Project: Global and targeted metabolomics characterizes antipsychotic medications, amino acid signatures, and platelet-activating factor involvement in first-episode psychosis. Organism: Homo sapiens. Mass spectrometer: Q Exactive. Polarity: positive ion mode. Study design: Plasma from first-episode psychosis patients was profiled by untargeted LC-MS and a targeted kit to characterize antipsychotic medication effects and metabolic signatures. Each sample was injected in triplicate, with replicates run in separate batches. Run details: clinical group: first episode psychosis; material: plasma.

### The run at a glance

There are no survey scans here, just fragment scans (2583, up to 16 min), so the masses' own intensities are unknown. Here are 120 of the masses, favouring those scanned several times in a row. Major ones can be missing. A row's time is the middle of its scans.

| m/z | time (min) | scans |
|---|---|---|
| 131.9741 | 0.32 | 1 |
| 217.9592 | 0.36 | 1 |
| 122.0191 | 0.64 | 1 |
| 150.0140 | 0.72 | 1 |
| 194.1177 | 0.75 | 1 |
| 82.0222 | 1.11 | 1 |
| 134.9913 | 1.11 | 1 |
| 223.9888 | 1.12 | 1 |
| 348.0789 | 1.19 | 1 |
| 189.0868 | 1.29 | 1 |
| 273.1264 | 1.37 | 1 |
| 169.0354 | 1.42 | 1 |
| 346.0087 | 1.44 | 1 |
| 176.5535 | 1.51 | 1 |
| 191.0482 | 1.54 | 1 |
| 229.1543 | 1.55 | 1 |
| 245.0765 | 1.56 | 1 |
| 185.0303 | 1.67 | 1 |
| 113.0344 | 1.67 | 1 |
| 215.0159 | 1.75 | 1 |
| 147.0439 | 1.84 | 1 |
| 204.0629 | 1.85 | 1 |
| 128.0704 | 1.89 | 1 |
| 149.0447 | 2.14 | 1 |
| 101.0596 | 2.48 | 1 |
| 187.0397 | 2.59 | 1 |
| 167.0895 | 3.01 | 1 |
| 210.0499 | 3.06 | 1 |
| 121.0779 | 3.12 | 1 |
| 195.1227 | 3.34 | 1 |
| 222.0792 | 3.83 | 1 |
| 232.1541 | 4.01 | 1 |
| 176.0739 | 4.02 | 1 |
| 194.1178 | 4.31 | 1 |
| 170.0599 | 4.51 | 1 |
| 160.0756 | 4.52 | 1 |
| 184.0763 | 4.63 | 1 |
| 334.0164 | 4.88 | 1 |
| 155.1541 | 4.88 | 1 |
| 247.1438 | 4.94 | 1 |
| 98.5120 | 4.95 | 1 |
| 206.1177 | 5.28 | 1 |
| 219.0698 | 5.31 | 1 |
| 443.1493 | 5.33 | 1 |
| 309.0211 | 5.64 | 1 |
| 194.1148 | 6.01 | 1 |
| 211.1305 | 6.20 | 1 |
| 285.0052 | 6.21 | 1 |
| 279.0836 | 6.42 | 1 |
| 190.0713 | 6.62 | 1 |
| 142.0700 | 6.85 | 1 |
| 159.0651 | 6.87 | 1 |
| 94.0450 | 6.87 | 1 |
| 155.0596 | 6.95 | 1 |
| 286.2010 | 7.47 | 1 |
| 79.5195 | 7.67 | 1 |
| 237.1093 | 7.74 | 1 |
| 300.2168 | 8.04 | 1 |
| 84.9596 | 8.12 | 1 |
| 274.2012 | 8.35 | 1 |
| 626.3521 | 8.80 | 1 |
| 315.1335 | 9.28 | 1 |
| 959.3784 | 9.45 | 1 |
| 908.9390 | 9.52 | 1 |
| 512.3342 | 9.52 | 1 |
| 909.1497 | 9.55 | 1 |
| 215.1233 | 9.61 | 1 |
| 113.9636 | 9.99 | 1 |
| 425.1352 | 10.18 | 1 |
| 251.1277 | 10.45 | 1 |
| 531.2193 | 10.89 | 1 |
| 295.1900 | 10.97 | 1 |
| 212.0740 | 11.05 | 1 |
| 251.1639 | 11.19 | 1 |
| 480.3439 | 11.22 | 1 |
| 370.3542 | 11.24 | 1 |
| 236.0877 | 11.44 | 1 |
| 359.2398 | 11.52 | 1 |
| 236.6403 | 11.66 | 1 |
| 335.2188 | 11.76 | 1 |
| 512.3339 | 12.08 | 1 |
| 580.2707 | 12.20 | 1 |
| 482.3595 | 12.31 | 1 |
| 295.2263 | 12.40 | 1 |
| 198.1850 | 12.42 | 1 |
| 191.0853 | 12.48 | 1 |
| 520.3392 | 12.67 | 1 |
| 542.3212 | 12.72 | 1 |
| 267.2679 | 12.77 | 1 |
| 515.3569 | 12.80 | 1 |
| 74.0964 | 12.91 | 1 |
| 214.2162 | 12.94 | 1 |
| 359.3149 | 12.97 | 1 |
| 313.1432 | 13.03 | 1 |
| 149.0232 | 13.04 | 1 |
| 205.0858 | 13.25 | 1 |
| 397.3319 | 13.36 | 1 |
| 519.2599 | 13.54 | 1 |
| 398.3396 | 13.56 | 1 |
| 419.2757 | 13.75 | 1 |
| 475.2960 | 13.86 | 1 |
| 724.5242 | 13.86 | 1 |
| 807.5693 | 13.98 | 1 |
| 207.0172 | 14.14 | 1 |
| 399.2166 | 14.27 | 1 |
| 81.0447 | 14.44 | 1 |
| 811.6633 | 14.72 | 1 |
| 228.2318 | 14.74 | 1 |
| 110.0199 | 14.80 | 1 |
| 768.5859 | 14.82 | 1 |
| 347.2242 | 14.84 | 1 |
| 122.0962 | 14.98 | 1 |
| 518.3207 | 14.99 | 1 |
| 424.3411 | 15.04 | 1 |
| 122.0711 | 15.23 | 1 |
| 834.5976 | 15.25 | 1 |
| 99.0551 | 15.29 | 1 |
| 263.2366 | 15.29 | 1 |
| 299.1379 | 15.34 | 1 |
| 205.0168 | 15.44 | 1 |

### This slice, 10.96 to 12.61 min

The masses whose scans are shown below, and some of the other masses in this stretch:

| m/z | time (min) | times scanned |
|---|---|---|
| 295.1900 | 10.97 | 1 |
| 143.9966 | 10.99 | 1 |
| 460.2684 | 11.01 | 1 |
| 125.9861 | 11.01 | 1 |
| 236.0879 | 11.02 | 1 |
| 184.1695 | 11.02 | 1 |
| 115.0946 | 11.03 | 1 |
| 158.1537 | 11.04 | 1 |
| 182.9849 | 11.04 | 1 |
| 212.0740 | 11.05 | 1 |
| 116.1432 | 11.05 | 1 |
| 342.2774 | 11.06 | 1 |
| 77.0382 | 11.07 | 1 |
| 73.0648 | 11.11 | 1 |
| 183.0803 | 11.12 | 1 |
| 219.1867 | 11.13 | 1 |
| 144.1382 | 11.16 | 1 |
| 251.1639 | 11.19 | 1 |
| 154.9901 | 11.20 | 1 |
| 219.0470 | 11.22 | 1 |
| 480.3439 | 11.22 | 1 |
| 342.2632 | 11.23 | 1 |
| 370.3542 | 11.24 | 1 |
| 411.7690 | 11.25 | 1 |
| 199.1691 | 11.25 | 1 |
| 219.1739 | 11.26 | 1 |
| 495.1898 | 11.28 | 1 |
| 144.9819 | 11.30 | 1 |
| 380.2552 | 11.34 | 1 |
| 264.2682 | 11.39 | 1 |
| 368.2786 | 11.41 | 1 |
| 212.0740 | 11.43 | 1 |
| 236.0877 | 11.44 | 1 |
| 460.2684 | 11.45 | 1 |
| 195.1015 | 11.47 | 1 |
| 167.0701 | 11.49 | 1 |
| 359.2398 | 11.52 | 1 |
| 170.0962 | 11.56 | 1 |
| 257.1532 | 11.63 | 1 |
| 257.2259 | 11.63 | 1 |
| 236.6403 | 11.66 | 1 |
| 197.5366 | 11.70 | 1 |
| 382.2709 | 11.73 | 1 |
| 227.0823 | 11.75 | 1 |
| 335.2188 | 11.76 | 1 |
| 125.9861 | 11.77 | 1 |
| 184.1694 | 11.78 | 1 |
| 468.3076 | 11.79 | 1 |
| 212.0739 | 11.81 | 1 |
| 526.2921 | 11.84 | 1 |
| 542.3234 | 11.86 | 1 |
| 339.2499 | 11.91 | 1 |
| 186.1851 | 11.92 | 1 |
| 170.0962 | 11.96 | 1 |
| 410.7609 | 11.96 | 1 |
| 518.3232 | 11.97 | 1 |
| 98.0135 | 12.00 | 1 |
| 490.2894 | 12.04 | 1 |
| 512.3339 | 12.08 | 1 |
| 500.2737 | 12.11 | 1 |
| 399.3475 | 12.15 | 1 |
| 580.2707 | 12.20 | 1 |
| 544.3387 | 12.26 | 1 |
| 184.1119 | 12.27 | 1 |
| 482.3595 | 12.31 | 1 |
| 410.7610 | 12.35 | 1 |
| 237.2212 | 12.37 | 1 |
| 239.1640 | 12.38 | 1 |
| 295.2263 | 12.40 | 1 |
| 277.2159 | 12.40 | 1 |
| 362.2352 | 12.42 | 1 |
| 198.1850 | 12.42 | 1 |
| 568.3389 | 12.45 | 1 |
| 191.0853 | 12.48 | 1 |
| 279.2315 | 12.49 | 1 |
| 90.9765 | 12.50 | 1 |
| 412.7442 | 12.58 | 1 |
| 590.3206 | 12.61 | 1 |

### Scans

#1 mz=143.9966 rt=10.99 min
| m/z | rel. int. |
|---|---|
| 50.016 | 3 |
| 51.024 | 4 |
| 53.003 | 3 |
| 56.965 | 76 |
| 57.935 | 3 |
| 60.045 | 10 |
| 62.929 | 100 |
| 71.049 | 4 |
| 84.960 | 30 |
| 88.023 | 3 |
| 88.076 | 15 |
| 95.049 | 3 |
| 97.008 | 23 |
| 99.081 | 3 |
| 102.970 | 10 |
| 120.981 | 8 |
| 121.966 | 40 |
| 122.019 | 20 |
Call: Reads as inorganic or metal-containing ion.

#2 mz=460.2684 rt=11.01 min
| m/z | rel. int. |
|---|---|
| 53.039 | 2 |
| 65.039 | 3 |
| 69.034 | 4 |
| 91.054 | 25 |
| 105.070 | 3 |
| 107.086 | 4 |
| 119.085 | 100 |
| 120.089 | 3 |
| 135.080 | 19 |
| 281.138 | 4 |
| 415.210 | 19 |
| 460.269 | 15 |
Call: Tentative composition C26H38NO6+. A better scan would help confirm this.
Fragment ions:
m/z 91.054 C7H7+
m/z 119.085 C9H11+
m/z 135.080 C9H11O+
m/z 415.210 C24H31O6+
m/z 460.269 precursor

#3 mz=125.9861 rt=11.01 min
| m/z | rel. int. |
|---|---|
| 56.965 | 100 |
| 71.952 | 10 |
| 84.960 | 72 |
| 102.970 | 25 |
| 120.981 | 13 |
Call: Reads as inorganic or metal-containing ion.

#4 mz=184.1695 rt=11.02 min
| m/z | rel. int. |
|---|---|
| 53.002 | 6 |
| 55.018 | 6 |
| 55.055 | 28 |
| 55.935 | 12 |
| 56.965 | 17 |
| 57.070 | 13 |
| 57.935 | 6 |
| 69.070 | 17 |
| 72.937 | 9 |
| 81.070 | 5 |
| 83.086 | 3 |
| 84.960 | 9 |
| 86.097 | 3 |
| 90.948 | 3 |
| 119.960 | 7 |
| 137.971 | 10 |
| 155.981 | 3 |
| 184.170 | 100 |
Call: C11H22NO+; most likely C11H21NO as [M+H]+. No structure assigned.
Fragment ions:
m/z 53.002 C3HO+
m/z 55.018 C3H3O+
m/z 55.055 C4H7+
m/z 57.070 C4H9+
m/z 69.070 C5H9+
m/z 81.070 C6H9+
m/z 83.086 C6H11+
m/z 86.097 C5H12N+
m/z 184.170 precursor

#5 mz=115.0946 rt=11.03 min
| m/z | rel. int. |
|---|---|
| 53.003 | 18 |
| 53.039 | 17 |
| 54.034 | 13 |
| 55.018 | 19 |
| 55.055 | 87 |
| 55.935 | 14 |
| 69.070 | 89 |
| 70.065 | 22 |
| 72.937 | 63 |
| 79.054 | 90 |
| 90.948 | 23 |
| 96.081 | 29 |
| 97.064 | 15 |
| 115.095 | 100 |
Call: Tentatively Caprolactam, OC1=NCCCCC1 (C6H11NO, [M+H]+). The selected precursor is its M+1 isotope peak.

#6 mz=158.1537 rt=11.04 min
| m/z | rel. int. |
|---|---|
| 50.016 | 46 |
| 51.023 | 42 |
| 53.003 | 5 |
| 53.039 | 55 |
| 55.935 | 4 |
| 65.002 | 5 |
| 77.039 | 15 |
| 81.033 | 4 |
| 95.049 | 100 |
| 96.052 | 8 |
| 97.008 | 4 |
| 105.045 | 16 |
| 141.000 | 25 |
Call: Tentative composition C9H20NO+. The call may need more than this one scan.

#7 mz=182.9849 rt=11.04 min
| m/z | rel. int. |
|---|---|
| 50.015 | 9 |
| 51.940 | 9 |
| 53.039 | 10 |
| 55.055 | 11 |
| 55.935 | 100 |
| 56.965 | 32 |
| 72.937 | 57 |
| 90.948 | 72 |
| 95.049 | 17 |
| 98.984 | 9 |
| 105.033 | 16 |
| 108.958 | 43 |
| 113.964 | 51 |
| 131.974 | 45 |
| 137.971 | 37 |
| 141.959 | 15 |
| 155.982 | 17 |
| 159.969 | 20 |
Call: Reads as inorganic or metal-containing ion.

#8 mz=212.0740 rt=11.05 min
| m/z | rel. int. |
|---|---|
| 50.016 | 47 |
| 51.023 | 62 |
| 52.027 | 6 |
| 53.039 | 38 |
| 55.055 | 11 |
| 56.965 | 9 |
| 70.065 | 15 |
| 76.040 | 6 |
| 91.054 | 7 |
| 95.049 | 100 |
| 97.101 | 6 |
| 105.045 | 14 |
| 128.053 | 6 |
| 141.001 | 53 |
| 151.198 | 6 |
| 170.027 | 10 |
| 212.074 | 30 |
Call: Tentative composition C10H14NO2S+.
Ranked candidates for C10H13NO2S [M+H]+:
1-(benzenesulfonyl)pyrrolidine, O=S(=O)(c1ccccc1)N1CCCC1 (0.44)
other (0.56)
Fragment ions:
m/z 50.016 C4H2+•
m/z 51.023 C4H3+
m/z 53.039 C4H5+
m/z 55.055 C4H7+
m/z 70.065 C4H8N+
m/z 76.040 C2H6NO2+
m/z 91.054 C7H7+
m/z 95.049 C6H7O+
m/z 97.101 C7H13+
m/z 128.053 C6H10NS+
m/z 141.001 C6H5O2S+
m/z 170.027 C7H8NO2S+
m/z 212.074 precursor

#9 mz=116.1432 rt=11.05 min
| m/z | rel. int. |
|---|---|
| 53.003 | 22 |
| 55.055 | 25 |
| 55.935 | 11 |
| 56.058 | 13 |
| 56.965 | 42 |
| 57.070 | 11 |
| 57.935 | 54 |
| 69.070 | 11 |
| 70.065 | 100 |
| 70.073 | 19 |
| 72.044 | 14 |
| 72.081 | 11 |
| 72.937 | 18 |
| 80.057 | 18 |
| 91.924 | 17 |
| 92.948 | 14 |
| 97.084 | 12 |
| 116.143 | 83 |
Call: Precursor loses C3H9N to 57.070. By mass alone: 72.081 C4H10N+, 57.070 C4H9+. No confident formula. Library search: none.

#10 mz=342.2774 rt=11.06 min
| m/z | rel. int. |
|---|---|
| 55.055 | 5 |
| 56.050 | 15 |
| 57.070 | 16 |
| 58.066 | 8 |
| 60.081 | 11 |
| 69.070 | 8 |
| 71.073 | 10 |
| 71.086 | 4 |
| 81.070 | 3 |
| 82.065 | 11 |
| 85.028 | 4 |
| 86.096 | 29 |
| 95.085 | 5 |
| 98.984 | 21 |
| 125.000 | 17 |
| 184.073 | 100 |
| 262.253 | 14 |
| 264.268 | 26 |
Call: By mass alone: 86.096 C5H12N+, 82.065 C5H8N+, 69.070 C5H9+, 60.081 C3H10N+, 58.066 C3H8N+, 57.070 C4H9+, 56.050 C3H6N+, 55.055 C4H7+. No confident formula. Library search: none.

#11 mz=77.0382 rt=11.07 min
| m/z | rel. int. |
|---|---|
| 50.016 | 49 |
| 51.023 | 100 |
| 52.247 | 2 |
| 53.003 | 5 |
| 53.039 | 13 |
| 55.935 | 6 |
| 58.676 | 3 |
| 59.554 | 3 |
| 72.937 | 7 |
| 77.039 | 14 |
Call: Tentatively Phenol, Oc1ccccc1 (C6H6O, [M+H-H2O]+).
Ranked candidates for C6H6O [M+H-H2O]+:
Phenol, Oc1ccccc1 (0.68)
other (0.32)
Fragment ions:
m/z 50.016 C4H2+•
m/z 51.023 C4H3+
m/z 77.039 precursor

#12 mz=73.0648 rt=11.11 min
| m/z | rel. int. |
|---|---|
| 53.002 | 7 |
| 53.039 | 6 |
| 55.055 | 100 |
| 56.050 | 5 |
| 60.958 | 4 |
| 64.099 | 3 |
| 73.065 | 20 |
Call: C4H9O+; most likely C4H8O as [M+H]+. No structure assigned.
Ranked candidates for C4H8O [M+H]+:
Butanone, CCC(C)=O (0.16)
2-methylpropanal, CC(C)C=O (0.13)
Tetrahydrofuran, C1CCOC1 (0.07)
3-Buten-1-ol, C=CCCO (0.06)
Cyclobutanol, OC1CCC1 (0.03)
other (0.55)
Fragment ions:
m/z 55.055 C4H7+
m/z 73.065 precursor

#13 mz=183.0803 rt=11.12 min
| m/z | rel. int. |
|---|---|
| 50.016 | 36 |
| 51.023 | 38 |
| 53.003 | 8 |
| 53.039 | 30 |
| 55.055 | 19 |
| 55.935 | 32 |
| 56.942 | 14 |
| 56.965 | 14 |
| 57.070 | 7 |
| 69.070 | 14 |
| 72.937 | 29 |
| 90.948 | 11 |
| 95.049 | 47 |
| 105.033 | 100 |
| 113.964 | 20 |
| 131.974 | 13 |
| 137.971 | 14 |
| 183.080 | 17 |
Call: Tentatively Benzophenone, O=C(c1ccccc1)c1ccccc1 (C13H10O, [M+H]+). Class: Benzene and substituted derivatives.
Ranked candidates for C13H10O [M+H]+:
Benzophenone, O=C(c1ccccc1)c1ccccc1 (0.65)
C=C1C=CC=C1C(=O)c1ccccc1 (in silico) (0.03)
other (0.32)
Fragment ions:
m/z 50.016 C4H2+•
m/z 51.023 C4H3+
m/z 53.003 C3HO+
m/z 53.039 C4H5+
m/z 95.049 C6H7O+
m/z 105.033 C7H5O+
m/z 183.080 precursor

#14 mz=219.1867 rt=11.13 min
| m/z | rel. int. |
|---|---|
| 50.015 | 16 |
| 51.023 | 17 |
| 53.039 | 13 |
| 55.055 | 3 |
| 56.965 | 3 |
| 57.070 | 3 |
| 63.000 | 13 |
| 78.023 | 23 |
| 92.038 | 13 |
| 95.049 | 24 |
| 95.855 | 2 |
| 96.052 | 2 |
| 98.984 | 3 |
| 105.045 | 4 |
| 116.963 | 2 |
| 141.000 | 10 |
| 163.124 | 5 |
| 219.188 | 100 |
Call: Tentative composition C12H28OP+.

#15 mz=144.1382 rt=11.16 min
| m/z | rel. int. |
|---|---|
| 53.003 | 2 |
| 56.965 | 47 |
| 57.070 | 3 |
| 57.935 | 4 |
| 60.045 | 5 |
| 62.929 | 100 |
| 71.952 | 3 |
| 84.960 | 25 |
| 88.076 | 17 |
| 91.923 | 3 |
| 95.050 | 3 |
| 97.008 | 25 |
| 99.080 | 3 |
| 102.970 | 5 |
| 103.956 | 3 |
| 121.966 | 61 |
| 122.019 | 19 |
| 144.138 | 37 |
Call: C8H18NO+; most likely C8H17NO as [M+H]+. No structure assigned. Much of the strong signal is not assigned to this ion.

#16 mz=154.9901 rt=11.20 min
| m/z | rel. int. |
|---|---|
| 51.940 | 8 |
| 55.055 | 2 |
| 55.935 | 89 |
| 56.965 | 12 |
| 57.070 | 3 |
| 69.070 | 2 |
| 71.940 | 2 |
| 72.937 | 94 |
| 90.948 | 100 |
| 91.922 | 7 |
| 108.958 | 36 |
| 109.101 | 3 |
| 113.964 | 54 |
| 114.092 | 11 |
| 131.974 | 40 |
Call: Reads as inorganic or metal-containing ion.

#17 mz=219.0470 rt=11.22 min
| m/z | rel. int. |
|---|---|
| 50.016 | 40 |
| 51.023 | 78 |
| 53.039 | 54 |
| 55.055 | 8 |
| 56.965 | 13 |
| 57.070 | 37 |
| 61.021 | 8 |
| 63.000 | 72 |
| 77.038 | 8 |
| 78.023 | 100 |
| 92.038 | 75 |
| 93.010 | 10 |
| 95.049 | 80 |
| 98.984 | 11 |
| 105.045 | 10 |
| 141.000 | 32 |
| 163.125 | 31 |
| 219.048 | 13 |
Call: The ion is C12H11O2S+. A better scan would help confirm this.

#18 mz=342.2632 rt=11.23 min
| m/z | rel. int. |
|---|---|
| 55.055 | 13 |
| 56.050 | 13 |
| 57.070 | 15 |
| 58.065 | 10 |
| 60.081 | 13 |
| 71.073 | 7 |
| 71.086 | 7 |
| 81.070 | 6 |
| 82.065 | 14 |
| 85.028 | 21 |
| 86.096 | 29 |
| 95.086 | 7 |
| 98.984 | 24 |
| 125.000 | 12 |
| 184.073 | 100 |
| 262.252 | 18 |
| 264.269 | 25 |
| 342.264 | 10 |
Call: By mass alone: 95.086 C7H11+, 86.096 C5H12N+, 85.028 C4H5O2+, 82.065 C5H8N+, 81.070 C6H9+, 71.086 C5H11+, 60.081 C3H10N+, 58.065 C3H8N+, 57.070 C4H9+, 56.050 C3H6N+, 55.055 C4H7+. No confident formula. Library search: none.

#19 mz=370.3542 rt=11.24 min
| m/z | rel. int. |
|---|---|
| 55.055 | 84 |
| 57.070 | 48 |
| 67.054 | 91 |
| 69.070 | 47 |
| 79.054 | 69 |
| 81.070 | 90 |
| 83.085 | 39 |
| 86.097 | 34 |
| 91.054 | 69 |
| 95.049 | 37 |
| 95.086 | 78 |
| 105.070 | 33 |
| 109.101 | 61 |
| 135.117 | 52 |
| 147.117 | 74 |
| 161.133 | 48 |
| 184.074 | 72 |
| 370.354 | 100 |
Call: By mass alone: 161.133 C12H17+, 147.117 C11H15+, 135.117 C10H15+, 109.101 C8H13+, 105.070 C8H9+, 95.086 C7H11+, 95.049 C6H7O+, 91.054 C7H7+, 86.097 C5H12N+, 83.085 C6H11+, 81.070 C6H9+, 79.054 C6H7+, 69.070 C5H9+, 67.054 C5H7+, 57.070 C4H9+, 55.055 C4H7+. No confident formula. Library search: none.

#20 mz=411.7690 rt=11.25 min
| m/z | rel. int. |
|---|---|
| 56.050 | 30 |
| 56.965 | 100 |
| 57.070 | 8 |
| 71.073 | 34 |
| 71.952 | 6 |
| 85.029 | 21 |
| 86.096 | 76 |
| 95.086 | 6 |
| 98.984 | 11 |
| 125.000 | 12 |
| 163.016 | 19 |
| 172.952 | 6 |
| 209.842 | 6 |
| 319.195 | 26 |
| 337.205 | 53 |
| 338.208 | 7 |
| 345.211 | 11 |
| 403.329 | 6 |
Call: By mass alone: 95.086 C7H11+, 86.096 C5H12N+, 85.029 C4H5O2+, 57.070 C4H9+, 56.050 C3H6N+. No confident formula. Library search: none.

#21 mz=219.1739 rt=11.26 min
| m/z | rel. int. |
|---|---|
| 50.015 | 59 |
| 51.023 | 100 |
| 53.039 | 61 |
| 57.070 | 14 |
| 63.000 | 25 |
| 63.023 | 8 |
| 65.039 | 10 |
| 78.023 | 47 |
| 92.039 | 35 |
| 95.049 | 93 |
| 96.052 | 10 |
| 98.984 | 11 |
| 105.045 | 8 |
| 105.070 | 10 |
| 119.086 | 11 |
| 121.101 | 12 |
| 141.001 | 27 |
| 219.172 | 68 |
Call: C15H23O+; most likely C15H22O as [M+H]+. No structure assigned.
Fragment ions:
m/z 50.015 C4H2+•
m/z 51.023 C4H3+
m/z 53.039 C4H5+
m/z 57.070 C4H9+
m/z 63.023 C5H3+
m/z 65.039 C5H5+
m/z 95.049 C6H7O+
m/z 105.070 C8H9+
m/z 119.086 C9H11+
m/z 121.101 C9H13+

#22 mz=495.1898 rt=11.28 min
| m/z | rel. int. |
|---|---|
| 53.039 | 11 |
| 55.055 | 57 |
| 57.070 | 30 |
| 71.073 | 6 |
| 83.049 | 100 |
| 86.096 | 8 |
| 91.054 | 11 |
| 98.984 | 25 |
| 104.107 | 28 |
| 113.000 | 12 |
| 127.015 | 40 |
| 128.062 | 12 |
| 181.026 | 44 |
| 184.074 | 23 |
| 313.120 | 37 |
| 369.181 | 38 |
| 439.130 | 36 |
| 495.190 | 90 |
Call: Reads as metal adduct ion.

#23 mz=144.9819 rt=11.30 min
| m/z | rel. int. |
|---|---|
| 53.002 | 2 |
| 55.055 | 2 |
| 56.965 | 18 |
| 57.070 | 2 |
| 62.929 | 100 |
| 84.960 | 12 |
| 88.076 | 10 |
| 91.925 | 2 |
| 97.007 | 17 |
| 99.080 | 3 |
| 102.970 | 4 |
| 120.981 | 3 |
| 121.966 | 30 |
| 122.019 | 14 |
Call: Reads as inorganic or metal-containing ion. A better scan would help confirm this.

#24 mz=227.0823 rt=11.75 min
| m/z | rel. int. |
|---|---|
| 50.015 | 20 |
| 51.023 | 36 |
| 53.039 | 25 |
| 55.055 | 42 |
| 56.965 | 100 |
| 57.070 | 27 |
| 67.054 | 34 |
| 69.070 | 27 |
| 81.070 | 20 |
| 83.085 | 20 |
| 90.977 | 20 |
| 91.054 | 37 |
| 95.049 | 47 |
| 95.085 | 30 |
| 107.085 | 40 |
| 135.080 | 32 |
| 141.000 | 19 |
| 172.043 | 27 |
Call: By mass alone: 135.080 C9H11O+, 107.085 C8H11+, 95.085 C7H11+, 91.054 C7H7+, 83.085 C6H11+, 81.070 C6H9+, 69.070 C5H9+, 67.054 C5H7+, 57.070 C4H9+, 55.055 C4H7+, 53.039 C4H5+, 51.023 C4H3+. No confident formula. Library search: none.

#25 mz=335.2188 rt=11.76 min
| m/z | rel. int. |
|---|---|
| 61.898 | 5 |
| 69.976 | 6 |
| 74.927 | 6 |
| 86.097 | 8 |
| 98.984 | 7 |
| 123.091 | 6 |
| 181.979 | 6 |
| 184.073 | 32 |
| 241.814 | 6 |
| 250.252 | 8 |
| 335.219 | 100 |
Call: By mass alone: 123.091 C7H11N2+, 86.097 C5H12N+. No confident formula. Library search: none.

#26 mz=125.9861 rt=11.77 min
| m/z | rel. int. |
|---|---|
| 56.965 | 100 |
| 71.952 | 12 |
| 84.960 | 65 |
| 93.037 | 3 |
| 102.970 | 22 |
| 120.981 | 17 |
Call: Reads as inorganic or metal-containing ion.

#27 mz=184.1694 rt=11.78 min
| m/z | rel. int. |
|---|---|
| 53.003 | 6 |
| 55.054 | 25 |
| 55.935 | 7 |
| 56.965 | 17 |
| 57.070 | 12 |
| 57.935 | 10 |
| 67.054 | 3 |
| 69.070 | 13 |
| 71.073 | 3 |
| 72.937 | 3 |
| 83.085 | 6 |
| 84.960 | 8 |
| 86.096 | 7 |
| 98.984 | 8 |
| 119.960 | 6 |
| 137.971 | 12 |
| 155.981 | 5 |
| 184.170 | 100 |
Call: C11H22NO+; most likely C11H21NO as [M+H]+. No structure assigned.

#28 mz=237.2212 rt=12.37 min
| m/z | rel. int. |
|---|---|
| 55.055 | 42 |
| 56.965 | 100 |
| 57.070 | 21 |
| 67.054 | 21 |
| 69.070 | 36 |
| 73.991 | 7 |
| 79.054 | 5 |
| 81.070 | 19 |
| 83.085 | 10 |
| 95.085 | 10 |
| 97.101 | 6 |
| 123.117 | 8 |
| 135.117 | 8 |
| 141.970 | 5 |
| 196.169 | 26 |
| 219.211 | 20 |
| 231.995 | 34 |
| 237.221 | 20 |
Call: The ion is C16H29O+. This ion alone may not settle the call.
Fragment ions:
m/z 55.055 C4H7+
m/z 57.070 C4H9+
m/z 67.054 C5H7+
m/z 69.070 C5H9+
m/z 79.054 C6H7+
m/z 81.070 C6H9+
m/z 83.085 C6H11+
m/z 95.085 C7H11+
m/z 97.101 C7H13+
m/z 123.117 C9H15+
m/z 135.117 C10H15+
m/z 219.211 C16H27+
m/z 237.221 precursor

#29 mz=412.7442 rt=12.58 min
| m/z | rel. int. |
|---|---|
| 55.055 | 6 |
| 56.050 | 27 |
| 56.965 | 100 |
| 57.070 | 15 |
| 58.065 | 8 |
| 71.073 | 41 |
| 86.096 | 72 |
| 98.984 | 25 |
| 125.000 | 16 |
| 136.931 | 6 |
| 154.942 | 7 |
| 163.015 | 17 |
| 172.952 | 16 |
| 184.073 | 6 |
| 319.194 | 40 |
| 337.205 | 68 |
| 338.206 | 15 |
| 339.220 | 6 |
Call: By mass alone: 86.096 C5H12N+, 58.065 C3H8N+, 57.070 C4H9+, 56.050 C3H6N+, 55.055 C4H7+. No confident formula. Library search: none.

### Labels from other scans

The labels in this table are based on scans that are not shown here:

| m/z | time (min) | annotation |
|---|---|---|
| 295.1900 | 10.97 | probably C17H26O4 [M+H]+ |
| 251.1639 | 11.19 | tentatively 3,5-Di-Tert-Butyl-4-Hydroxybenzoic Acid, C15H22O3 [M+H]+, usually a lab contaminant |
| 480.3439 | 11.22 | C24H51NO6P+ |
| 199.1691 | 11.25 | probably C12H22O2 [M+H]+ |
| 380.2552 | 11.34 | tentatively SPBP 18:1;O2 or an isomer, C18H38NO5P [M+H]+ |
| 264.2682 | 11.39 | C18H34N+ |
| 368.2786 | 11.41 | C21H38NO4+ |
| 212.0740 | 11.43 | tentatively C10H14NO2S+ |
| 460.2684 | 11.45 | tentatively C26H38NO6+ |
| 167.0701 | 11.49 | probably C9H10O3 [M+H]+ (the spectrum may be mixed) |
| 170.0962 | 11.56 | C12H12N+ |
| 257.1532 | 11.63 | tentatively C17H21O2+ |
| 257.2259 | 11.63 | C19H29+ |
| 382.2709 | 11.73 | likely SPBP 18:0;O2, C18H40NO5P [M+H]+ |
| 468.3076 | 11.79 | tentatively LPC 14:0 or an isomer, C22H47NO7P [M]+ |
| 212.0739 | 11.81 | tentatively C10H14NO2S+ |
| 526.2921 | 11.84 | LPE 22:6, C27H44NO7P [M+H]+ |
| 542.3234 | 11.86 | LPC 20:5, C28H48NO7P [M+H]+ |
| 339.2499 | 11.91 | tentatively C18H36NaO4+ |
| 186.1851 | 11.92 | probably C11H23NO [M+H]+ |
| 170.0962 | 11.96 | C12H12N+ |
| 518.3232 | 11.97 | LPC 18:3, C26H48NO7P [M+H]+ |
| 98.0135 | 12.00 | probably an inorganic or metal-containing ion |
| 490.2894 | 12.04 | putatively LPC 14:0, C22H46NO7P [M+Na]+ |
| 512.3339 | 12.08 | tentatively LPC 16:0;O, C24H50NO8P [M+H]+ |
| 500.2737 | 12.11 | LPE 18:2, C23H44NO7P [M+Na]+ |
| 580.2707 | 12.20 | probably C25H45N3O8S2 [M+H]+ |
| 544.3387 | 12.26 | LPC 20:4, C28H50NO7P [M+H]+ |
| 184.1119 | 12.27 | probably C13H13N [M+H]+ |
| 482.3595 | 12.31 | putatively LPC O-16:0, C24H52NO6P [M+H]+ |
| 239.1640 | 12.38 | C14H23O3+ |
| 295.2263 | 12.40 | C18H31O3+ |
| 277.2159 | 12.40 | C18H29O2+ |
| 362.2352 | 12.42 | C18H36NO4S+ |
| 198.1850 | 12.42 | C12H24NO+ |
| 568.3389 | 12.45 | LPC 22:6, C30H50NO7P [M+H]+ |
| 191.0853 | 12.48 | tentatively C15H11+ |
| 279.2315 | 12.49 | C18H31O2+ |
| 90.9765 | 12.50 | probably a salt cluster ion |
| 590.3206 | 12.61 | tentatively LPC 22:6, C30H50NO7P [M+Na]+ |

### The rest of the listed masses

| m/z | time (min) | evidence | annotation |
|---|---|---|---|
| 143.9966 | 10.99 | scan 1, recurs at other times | probably an inorganic or metal-containing ion (perhaps background, or a peak's tail) |
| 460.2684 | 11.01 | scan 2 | tentatively C26H38NO6+ |
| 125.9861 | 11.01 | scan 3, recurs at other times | probably an inorganic or metal-containing ion (perhaps background, or a peak's tail) |
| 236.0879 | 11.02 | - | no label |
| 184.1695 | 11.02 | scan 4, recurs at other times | probably C11H21NO [M+H]+ (perhaps background, or a peak's tail) |
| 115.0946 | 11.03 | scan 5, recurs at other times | perhaps an isotope peak of C6H12NO+ (perhaps background, or a peak's tail) |
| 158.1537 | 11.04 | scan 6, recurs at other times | tentatively C9H20NO+ (perhaps background, or a peak's tail) |
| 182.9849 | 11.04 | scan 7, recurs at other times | probably an inorganic or metal-containing ion (perhaps background, or a peak's tail) |
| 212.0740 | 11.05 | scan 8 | tentatively C10H14NO2S+ |
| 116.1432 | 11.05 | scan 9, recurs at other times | no label (perhaps background, or a peak's tail) |
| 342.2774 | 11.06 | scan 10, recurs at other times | no label (perhaps background, or a peak's tail) |
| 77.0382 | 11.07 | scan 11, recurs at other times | tentatively Phenol, C6H6O [M+H-H2O]+ (perhaps background, or a peak's tail) |
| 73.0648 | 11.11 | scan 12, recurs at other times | probably C4H8O [M+H]+ (perhaps background, or a peak's tail) |
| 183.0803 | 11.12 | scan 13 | tentatively Benzophenone, C13H10O [M+H]+, usually a lab contaminant |
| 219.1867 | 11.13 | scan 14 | tentatively C12H28OP+ |
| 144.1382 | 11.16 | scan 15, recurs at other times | probably C8H17NO [M+H]+ (the spectrum may be mixed) (perhaps background, or a peak's tail) |
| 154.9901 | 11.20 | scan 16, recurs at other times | probably an inorganic or metal-containing ion (perhaps background, or a peak's tail) |
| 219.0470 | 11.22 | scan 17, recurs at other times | probably C12H11O2S+ (perhaps background, or a peak's tail) |
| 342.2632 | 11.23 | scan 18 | no label |
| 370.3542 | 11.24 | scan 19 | no label |
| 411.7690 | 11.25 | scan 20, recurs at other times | no label (perhaps background, or a peak's tail) |
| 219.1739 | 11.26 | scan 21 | probably C15H22O [M+H]+ |
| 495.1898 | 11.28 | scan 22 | probably a metal adduct ion |
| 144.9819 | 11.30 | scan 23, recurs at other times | probably an inorganic or metal-containing ion (perhaps background, or a peak's tail) |
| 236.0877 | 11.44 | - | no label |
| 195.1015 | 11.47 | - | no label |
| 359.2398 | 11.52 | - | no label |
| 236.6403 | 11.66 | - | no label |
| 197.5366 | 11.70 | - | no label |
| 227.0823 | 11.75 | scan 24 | no label |
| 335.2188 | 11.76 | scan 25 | no label |
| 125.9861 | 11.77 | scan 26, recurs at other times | probably an inorganic or metal-containing ion (perhaps background, or a peak's tail) |
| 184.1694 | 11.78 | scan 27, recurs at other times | probably C11H21NO [M+H]+ (perhaps background, or a peak's tail) |
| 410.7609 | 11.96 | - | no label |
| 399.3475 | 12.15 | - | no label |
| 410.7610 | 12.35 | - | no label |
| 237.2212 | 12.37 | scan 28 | probably C16H29O+ |
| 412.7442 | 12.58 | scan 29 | no label |